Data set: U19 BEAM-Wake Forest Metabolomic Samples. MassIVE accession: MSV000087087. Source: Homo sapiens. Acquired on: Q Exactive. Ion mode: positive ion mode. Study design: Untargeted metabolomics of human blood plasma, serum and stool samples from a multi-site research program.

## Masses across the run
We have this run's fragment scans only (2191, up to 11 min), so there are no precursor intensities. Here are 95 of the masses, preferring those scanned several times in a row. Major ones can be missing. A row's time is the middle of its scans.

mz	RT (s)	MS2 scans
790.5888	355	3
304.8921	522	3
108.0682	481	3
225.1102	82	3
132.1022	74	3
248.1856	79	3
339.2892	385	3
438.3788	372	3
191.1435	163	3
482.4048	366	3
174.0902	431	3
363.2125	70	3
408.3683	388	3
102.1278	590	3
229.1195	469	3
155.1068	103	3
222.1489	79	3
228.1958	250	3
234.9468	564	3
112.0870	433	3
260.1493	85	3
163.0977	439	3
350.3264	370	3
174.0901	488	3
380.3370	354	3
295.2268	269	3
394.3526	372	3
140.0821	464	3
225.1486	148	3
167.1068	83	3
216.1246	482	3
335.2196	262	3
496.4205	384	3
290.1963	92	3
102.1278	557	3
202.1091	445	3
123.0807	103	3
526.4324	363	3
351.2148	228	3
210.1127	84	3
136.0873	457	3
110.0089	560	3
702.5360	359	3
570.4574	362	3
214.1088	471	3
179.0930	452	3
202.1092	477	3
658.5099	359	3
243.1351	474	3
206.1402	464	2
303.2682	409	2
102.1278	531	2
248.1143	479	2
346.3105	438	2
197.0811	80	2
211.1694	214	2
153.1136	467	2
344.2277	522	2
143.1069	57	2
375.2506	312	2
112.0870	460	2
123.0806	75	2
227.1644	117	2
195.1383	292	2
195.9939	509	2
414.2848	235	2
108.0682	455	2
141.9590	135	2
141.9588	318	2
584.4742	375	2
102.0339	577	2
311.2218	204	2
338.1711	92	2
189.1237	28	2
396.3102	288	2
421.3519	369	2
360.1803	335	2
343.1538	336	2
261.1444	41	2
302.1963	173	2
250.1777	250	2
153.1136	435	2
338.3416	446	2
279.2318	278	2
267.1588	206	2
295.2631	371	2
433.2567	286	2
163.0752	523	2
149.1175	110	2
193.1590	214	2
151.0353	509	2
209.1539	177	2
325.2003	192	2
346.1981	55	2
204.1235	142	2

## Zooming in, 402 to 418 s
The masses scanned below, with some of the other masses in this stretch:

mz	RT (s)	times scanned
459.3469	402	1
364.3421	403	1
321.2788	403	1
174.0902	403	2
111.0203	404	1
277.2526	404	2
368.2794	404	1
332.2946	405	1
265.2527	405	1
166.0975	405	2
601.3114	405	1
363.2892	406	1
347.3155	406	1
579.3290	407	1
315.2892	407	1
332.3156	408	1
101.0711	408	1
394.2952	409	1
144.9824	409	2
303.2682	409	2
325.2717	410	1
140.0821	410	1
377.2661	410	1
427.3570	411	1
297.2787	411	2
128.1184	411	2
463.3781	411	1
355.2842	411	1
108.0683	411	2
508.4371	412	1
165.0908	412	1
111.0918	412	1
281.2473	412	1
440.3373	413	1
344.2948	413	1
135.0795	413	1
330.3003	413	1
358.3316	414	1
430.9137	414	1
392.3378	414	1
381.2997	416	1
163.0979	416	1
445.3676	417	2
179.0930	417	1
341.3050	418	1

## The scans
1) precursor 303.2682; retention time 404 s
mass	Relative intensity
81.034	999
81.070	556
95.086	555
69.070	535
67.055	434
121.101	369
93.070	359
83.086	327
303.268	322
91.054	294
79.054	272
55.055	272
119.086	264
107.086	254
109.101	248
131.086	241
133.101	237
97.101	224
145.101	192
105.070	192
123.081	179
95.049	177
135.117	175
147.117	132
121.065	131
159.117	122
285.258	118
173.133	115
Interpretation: Composition C21H35O+; not identified further. (p = 1.00).
Assigned peaks:
55.055: C4H7+
67.055: C5H7+
69.070: C5H9+
79.054: C6H7+
81.034: C5H5O+
81.070: C6H9+
83.086: C6H11+
91.054: C7H7+
93.070: C7H9+
95.049: C6H7O+
95.086: C7H11+
97.101: C7H13+
105.070: C8H9+
107.086: C8H11+
109.101: C8H13+
119.086: C9H11+
121.065: C8H9O+
121.101: C9H13+
123.081: C8H11O+
131.086: C10H11+
133.101: C10H13+
135.117: C10H15+
145.101: C11H13+
147.117: C11H15+
159.117: C12H15+
173.133: C13H17+
285.258: C21H33+ (H2O lost)
303.268: C21H35O+ (precursor)

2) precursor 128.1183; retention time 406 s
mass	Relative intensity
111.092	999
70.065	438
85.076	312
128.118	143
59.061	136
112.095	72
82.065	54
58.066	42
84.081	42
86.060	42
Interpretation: Composition C6H14N3+; not identified further. (p = 1.00).
Possible structures for C6H13N3 [M+H]+ (probability):
2-(2-methyl-4,5-dihydroimidazol-1-yl)ethanamine, CC1=NCCN1CCN, p=10%
none of these, p=90%
Assigned peaks:
58.066: C3H8N+ (C3H6N2 lost)
59.061: C2H7N2+ (C4H7N lost)
70.065: C4H8N+ (C2H6N2 lost)
82.065: C5H8N+ (CH6N2 lost)
84.081: C5H10N+ (CH4N2 lost)
85.076: C4H9N2+ (C2H5N lost)
111.092: C6H11N2+ (NH3 lost)
128.118: C6H14N3+ (precursor)

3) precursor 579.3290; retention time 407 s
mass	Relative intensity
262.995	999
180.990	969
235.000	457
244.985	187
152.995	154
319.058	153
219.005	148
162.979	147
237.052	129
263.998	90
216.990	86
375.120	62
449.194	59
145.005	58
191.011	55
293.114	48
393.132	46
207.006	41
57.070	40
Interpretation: C28H52O10P+; most likely C28H51O10P as [M+H]+. No structure assigned. (p = 0.86).
Possible structures for C28H51O10P [M+H]+ (probability):
CCCCOC(=O)CC(C(=O)OCCCC)P(=O)(OCCCC)C(CC(=O)OCCCC)C(=O)OCCCC (in silico), p=18%
none of these, p=82%
Assigned peaks:
57.070: C4H9+
145.005: C5H6O3P+
152.995: C3H6O5P+
162.979: C4H4O5P+
180.990: C4H6O6P+
191.011: C6H8O5P+
207.006: C6H8O6P+
216.990: C7H6O6P+
219.005: C7H8O6P+
235.000: C7H8O7P+
237.052: C8H14O6P+
244.985: C8H6O7P+
262.995: C8H8O8P+
293.114: C12H22O6P+
393.132: C16H26O9P+
449.194: C20H34O9P+

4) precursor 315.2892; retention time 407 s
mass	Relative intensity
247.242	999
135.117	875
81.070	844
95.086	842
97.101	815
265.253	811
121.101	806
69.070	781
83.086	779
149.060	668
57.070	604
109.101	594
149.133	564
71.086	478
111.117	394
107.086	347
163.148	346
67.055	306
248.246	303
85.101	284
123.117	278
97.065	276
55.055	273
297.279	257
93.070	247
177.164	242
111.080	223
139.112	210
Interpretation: C19H39O3+; most likely C19H38O3 as [M+H]+. No structure assigned. (p = 0.96). Class: Fatty Acyls.
Possible structures for C19H38O3 [M+H]+ (probability):
methyl 8-hydroxyoctadecanoate, CCCCCCCCCCC(O)CCCCCCC(=O)OC, p=6%
methyl (9R)-9-hydroxyoctadecanoate, CCCCCCCCCC(O)CCCCCCCC(=O)OC, p=4%
methyl 13-hydroxyoctadecanoate, CCCCCC(O)CCCCCCCCCCCC(=O)OC, p=3%
Octadecanoic acid, 7-hydroxy-, methyl ester, CCCCCCCCCCCC(O)CCCCCC(=O)OC, p=3%
none of these, p=84%
Assigned peaks:
55.055: C4H7+
57.070: C4H9+
67.055: C5H7+
69.070: C5H9+
71.086: C5H11+
81.070: C6H9+
83.086: C6H11+
85.101: C6H13+
93.070: C7H9+
95.086: C7H11+
97.065: C6H9O+
97.101: C7H13+
107.086: C8H11+
109.101: C8H13+
111.080: C7H11O+
111.117: C8H15+
121.101: C9H13+
123.117: C9H15+
135.117: C10H15+
139.112: C9H15O+
149.133: C11H17+
163.148: C12H19+
247.242: C18H31+
265.253: C18H33O+
297.279: C19H37O2+ (H2O lost)

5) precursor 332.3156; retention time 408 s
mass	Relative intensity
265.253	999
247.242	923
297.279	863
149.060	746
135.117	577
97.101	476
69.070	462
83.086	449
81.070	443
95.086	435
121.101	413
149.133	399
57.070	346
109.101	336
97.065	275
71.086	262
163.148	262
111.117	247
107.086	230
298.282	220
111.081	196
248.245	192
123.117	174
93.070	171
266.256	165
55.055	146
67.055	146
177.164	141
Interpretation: Comes out with scan 4, and the two masses fit one molecule, C19H38O3, as [M+H]+ there and [M+NH4]+ here. The ion is then C19H42NO3+.
Possible structures for C19H38O3 [M+NH4]+ (probability):
Methyl 12-hydroxyoctadecanoate, CCCCCCC(O)CCCCCCCCCCC(=O)OC, p=14%
methyl 10-hydroxyoctadecanoate, CCCCCCCCC(O)CCCCCCCCC(=O)OC, p=10%
methyl (9R)-9-hydroxyoctadecanoate, CCCCCCCCCC(O)CCCCCCCC(=O)OC, p=8%
methyl 11-hydroxyoctadecanoate, CCCCCCCC(O)CCCCCCCCCC(=O)OC, p=7%
methyl 13-hydroxyoctadecanoate, CCCCCC(O)CCCCCCCCCCCC(=O)OC, p=3%
none of these, p=58%
Assigned peaks:
55.055: C4H7+
57.070: C4H9+
67.055: C5H7+
69.070: C5H9+
71.086: C5H11+
81.070: C6H9+
83.086: C6H11+
93.070: C7H9+
95.086: C7H11+
97.065: C6H9O+
97.101: C7H13+
107.086: C8H11+
109.101: C8H13+
111.081: C7H11O+
111.117: C8H15+
121.101: C9H13+
123.117: C9H15+
135.117: C10H15+
149.133: C11H17+
163.148: C12H19+
177.164: C13H21+
247.242: C18H31+
265.253: C18H33O+
297.279: C19H37O2+ (H2O + NH3 lost)

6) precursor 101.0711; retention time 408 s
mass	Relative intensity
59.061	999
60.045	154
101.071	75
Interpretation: C4H9N2O+; most likely C4H8N2O as [M+H]+. No structure assigned. (p = 0.78).
Possible structures for C4H8N2O [M+H]+ (probability):
N-(1-aminoethenyl)acetamide, C=C(N)NC(C)=O, p=19%
N-(methyliminomethyl)acetamide, CN=CNC(C)=O, p=7%
none of these, p=74%
Assigned peaks:
59.061: C2H7N2+ (C2H2O lost)
60.045: C2H6NO+ (C2H3N lost)
101.071: C4H9N2O+ (precursor)

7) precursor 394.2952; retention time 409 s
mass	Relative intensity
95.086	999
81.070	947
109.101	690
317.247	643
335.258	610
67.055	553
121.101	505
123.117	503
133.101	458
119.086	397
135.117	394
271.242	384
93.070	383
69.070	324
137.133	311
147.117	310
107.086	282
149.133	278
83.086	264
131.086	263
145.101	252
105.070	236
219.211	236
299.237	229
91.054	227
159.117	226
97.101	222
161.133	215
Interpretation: Composition C23H40NO4+; not identified further. (p = 1.00).
Assigned peaks:
67.055: C5H7+
69.070: C5H9+
81.070: C6H9+
83.086: C6H11+
91.054: C7H7+
93.070: C7H9+
95.086: C7H11+
97.101: C7H13+
105.070: C8H9+
107.086: C8H11+
109.101: C8H13+
119.086: C9H11+
121.101: C9H13+
123.117: C9H15+
131.086: C10H11+
133.101: C10H13+
135.117: C10H15+
137.133: C10H17+
145.101: C11H13+
147.117: C11H15+
149.133: C11H17+
159.117: C12H15+
161.133: C12H17+
219.211: C16H27+
271.242: C20H31+
299.237: C21H31O+
317.247: C21H33O2+ (C2H7NO2 lost)
335.258: C21H35O3+ (C2H5NO lost)

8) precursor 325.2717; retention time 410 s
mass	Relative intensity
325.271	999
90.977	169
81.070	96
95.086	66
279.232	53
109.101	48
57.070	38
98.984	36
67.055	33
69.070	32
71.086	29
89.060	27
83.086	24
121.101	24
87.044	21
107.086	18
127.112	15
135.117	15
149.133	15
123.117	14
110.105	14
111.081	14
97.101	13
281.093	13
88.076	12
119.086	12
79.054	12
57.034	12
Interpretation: C18H38NaO3+; most likely C18H38O3 as [M+Na]+. No structure assigned. This ion alone may not settle the call. (p = 0.82).
Assigned peaks:
57.034: C3H5O+
57.070: C4H9+
67.055: C5H7+
69.070: C5H9+
71.086: C5H11+
79.054: C6H7+
81.070: C6H9+
83.086: C6H11+
87.044: C4H7O2+
95.086: C7H11+
97.101: C7H13+
107.086: C8H11+
109.101: C8H13+
111.081: C7H11O+
121.101: C9H13+
123.117: C9H15+
127.112: C8H15O+
135.117: C10H15+
149.133: C11H17+
325.271: C18H38NaO3+ (precursor)

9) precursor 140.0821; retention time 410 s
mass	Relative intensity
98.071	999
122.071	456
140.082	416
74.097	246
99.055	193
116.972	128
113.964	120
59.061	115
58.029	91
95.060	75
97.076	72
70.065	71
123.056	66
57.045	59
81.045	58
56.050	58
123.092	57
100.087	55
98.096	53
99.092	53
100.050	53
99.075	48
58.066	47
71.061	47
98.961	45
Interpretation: C6H10N3O+; most likely C6H9N3O as [M+H]+. No structure assigned. (p = 0.94). Class: Organonitrogen compounds.
Assigned peaks:
56.050: C3H6N+ (C3H4N2O lost)
57.045: C2H5N2+ (C4H5NO lost)
58.029: C2H4NO+ (C4H6N2 lost)
58.066: C3H8N+ (C3H2N2O lost)
59.061: C2H7N2+ (C4H3NO lost)
70.065: C4H8N+ (C2H2N2O lost)
71.061: C3H7N2+ (C3H3NO lost)
81.045: C4H5N2+ (C2H5NO lost)
95.060: C5H7N2+ (CH3NO lost)
97.076: C5H9N2+ (HNCO lost)
98.071: C4H8N3+ (C2H2O lost)
99.055: C4H7N2O+ (C2H3N lost)
100.050: C3H6N3O+ (C3H4 lost)
122.071: C6H8N3+ (H2O lost)
123.056: C6H7N2O+ (NH3 lost)
140.082: C6H10N3O+ (precursor)

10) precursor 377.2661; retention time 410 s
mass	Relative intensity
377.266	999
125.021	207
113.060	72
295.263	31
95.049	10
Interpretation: Tentatively Persenone B, CCCCCCCCCCCCCC=CC(=O)CC(O)COC(C)=O or a related isomer (C21H38O4, [M+Na]+). (p = 0.55).
Assigned peaks:
95.049: C6H7O+
113.060: C6H9O2+
125.021: C4H6NaO3+
295.263: C19H35O2+ (C2H3NaO2 lost)
377.266: C21H38NaO4+ (precursor)

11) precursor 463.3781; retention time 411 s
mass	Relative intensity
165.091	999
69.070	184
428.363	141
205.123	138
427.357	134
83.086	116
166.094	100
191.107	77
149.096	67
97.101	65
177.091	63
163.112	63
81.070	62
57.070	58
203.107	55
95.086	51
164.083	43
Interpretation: Tentatively Cc1c(C)c2c(c(C)c1O)CCC(C)(CCCC(C)CCCC(C)(O)CCCC(C)(C)O)O2 or a related isomer (C29H50O4, [M+H]+). (p = 0.51). Class: Prenol lipids.
Possible structures for C29H50O4 [M+H]+ (probability):
Cc1c(C)c2c(c(C)c1O)CCC(C)(CCCC(C)CCCC(C)(O)CCCC(C)(C)O)O2, p=15%
Cc1c(C)c2c(c(C)c1O)CCC(C)(CCCC(C)CC(O)CC(C)CCCC(C)(C)O)O2, p=5%
none of these, p=80%
Assigned peaks:
57.070: C4H9+
69.070: C5H9+
81.070: C6H9+
83.086: C6H11+
95.086: C7H11+
97.101: C7H13+
149.096: C10H13O+
163.112: C11H15O+
165.091: C10H13O2+
177.091: C11H13O2+
191.107: C12H15O2+
203.107: C13H15O2+
205.123: C13H17O2+
427.357: C29H47O2+ (2 H2O lost)

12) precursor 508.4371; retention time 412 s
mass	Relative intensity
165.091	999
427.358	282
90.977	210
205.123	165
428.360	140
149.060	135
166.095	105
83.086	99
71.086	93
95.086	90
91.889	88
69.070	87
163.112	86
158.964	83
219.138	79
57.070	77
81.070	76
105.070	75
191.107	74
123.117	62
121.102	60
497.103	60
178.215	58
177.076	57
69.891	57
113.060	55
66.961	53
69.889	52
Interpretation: C31H58NO4+; most likely C31H54O4 as [M+NH4]+. No structure assigned. A better scan would help confirm this. (p = 0.70).
Assigned peaks:
57.070: C4H9+
69.070: C5H9+
71.086: C5H11+
81.070: C6H9+
83.086: C6H11+
95.086: C7H11+
105.070: C8H9+
113.060: C6H9O2+
121.102: C9H13+
123.117: C9H15+
149.060: C9H9O2+
163.112: C11H15O+
165.091: C10H13O2+
191.107: C12H15O2+
205.123: C13H17O2+
219.138: C14H19O2+
427.358: C29H47O2+

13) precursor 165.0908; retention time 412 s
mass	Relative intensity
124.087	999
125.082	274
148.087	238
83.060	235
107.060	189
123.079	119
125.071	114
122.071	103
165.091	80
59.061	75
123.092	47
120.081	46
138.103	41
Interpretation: Tentative composition C10H13O2+. A better scan would help confirm this.

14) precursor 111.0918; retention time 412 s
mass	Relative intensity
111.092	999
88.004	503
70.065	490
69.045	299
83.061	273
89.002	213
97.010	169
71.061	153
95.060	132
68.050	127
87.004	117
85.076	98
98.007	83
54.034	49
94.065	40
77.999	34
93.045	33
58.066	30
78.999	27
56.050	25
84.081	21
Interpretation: Composition C6H11N2+; not identified further. (p = 1.00).
Assigned peaks:
54.034: C3H4N+ (C3H7N lost)
56.050: C3H6N+ (C3H5N lost)
58.066: C3H8N+ (C3H3N lost)
68.050: C4H6N+ (C2H5N lost)
69.045: C3H5N2+ (C3H6 lost)
70.065: C4H8N+ (C2H3N lost)
71.061: C3H7N2+ (C3H4 lost)
83.061: C4H7N2+ (C2H4 lost)
84.081: C5H10N+ (HCN lost)
85.076: C4H9N2+ (C2H2 lost)
94.065: C6H8N+ (NH3 lost)
95.060: C5H7N2+ (CH4 lost)
111.092: C6H11N2+ (precursor)

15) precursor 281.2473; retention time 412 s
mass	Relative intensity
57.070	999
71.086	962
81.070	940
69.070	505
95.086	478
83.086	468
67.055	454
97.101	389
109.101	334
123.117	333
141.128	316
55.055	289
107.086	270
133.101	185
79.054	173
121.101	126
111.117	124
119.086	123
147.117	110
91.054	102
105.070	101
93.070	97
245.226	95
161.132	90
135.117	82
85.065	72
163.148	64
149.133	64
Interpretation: Composition C18H33O2+; not identified further. (p = 1.00). Class: Fatty Acyls.
Assigned peaks:
55.055: C4H7+
57.070: C4H9+
67.055: C5H7+
69.070: C5H9+
71.086: C5H11+
79.054: C6H7+
81.070: C6H9+
83.086: C6H11+
85.065: C5H9O+
91.054: C7H7+
93.070: C7H9+
95.086: C7H11+
97.101: C7H13+
105.070: C8H9+
107.086: C8H11+
109.101: C8H13+
111.117: C8H15+
119.086: C9H11+
121.101: C9H13+
123.117: C9H15+
133.101: C10H13+
135.117: C10H15+
141.128: C9H17O+
147.117: C11H15+
149.133: C11H17+
163.148: C12H19+
245.226: C18H29+ (2 H2O lost)

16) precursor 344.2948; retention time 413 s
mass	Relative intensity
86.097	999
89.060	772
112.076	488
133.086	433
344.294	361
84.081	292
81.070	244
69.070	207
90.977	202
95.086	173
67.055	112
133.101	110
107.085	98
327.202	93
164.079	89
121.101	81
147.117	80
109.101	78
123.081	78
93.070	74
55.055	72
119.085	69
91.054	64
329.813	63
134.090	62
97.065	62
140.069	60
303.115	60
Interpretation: Probably FA 18:4 amide of piperidine, C23H37NO, as [M+H]+. (p = 0.71).
Assigned peaks:
55.055: C4H7+
67.055: C5H7+
69.070: C5H9+
81.070: C6H9+
84.081: C5H10N+
86.097: C5H12N+
91.054: C7H7+
93.070: C7H9+
95.086: C7H11+
97.065: C6H9O+
107.085: C8H11+
109.101: C8H13+
112.076: C6H10NO+
119.085: C9H11+
121.101: C9H13+
123.081: C8H11O+
133.101: C10H13+
147.117: C11H15+
344.294: C23H38NO+ (precursor)

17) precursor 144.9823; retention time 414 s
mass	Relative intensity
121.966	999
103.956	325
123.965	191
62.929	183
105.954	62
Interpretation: Likely inorganic or metal-containing ion. (p = 0.80)

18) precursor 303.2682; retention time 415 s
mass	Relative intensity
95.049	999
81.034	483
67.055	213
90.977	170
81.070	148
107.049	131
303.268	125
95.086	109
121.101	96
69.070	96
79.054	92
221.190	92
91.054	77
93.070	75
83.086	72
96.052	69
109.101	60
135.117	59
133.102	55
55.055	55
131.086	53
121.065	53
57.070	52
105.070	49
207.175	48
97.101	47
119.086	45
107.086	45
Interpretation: Composition C21H35O+; not identified further. (p = 1.00).
Assigned peaks:
55.055: C4H7+
57.070: C4H9+
67.055: C5H7+
69.070: C5H9+
79.054: C6H7+
81.034: C5H5O+
81.070: C6H9+
83.086: C6H11+
91.054: C7H7+
93.070: C7H9+
95.049: C6H7O+
95.086: C7H11+
97.101: C7H13+
105.070: C8H9+
107.049: C7H7O+
107.086: C8H11+
109.101: C8H13+
119.086: C9H11+
121.065: C8H9O+
121.101: C9H13+
131.086: C10H11+
133.102: C10H13+
135.117: C10H15+
207.175: C14H23O+ (C7H12 lost)
221.190: C15H25O+ (C6H10 lost)
303.268: C21H35O+ (precursor)

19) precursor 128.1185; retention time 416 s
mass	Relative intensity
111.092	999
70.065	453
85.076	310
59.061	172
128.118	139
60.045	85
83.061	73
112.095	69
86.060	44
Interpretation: Composition C6H14N3+; not identified further. (p = 1.00).
Possible structures for C6H13N3 [M+H]+ (probability):
2-(2-methyl-4,5-dihydroimidazol-1-yl)ethanamine, CC1=NCCN1CCN, p=10%
none of these, p=90%
Assigned peaks:
59.061: C2H7N2+ (C4H7N lost)
70.065: C4H8N+ (C2H6N2 lost)
83.061: C4H7N2+ (C2H7N lost)
85.076: C4H9N2+ (C2H5N lost)
111.092: C6H11N2+ (NH3 lost)
128.118: C6H14N3+ (precursor)

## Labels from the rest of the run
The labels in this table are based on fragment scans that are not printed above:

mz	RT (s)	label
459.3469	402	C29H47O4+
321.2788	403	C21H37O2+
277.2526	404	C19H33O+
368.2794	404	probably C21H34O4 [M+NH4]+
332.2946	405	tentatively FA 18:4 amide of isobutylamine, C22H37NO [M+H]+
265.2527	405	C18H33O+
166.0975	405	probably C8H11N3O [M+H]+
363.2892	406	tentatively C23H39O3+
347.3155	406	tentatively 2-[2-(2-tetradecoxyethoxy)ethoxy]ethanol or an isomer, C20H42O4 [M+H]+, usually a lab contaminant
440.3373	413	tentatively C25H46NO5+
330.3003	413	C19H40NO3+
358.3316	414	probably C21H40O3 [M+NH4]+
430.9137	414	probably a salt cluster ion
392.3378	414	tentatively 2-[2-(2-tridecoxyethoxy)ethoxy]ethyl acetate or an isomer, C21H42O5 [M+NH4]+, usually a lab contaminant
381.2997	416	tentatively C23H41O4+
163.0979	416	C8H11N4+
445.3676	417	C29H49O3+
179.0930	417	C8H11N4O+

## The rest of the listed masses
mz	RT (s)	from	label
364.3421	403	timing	probably [M+NH4]+ of the molecule that gives 347.3155 (tentatively 2-[2-(2-tetradecoxyethoxy)ethoxy]ethanol or an isomer), usually a lab contaminant
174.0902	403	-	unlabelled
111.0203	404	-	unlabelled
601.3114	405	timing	probably [M+Na]+ of the molecule that gives 579.3290 (C28H51O10P)
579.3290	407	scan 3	probably C28H51O10P [M+H]+
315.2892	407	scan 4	probably C19H38O3 [M+H]+
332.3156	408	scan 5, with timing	probably [M+NH4]+ of the molecule that gives 315.2892 (C19H38O3)
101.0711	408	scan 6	probably C4H8N2O [M+H]+
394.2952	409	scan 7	C23H40NO4+
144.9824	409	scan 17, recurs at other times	probably an inorganic or metal-containing ion (perhaps background, or a peak's tail)
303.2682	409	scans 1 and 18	C21H35O+
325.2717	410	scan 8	probably C18H38O3 [M+Na]+
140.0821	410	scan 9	probably C6H9N3O [M+H]+
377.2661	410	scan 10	tentatively Persenone B or an isomer, C21H38O4 [M+Na]+
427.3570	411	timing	probably [M+H-2H2O]+ of the molecule that gives 463.3781 (C29H50O4)
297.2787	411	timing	probably [M+H-H2O]+ of the molecule that gives 315.2892 (C19H38O3)
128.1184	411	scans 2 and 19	C6H14N3+
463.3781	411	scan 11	tentatively Cc1c(C)c2c(c(C)c1O)CCC(C)(CCCC(C)CCCC(C)(O)CCCC(C)(C)O)O2 or an isomer, C29H50O4 [M+H]+
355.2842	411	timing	probably [M+H]+ of the molecule that gives 377.2661 (tentatively Persenone B or an isomer)
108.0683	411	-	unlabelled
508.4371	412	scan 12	probably C31H54O4 [M+NH4]+
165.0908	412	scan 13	tentatively C10H13O2+
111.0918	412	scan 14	C6H11N2+
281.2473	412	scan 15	C18H33O2+
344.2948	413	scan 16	likely FA 18:4 amide of piperidine, C23H37NO [M+H]+
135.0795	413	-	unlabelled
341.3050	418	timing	probably [M+H]+ of the molecule that gives 358.3316 (C21H40O3)

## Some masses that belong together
- At 406 s, 2 masses probably come from one molecule, tentatively 2-[2-(2-tetradecoxyethoxy)ethoxy]ethanol or an isomer (C20H42O4), usually a lab contaminant: 347.3155 [M+H]+ and 364.3421 [M+NH4]+.
- At 407 s, 2 masses probably come from one molecule, C28H51O10P: 579.3290 [M+H]+ and 601.3114 [M+Na]+.
- At 407 s, 3 masses probably come from one molecule, C19H38O3: 315.2892 [M+H]+, 332.3156 [M+NH4]+ and 297.2787 [M+H-H2O]+.
- At 410 s, 2 masses probably come from one molecule, tentatively Persenone B or an isomer (C21H38O4): 377.2661 [M+Na]+ and 355.2842 [M+H]+.
- At 411 s, 2 masses probably come from one molecule, tentatively Cc1c(C)c2c(c(C)c1O)CCC(C)(CCCC(C)CCCC(C)(O)CCCC(C)(C)O)O2 or an isomer (C29H50O4): 463.3781 [M+H]+ and 427.3570 [M+H-2H2O]+.
- At 414 s, 2 masses probably come from one molecule, C21H40O3: 358.3316 [M+NH4]+ and 341.3050 [M+H]+.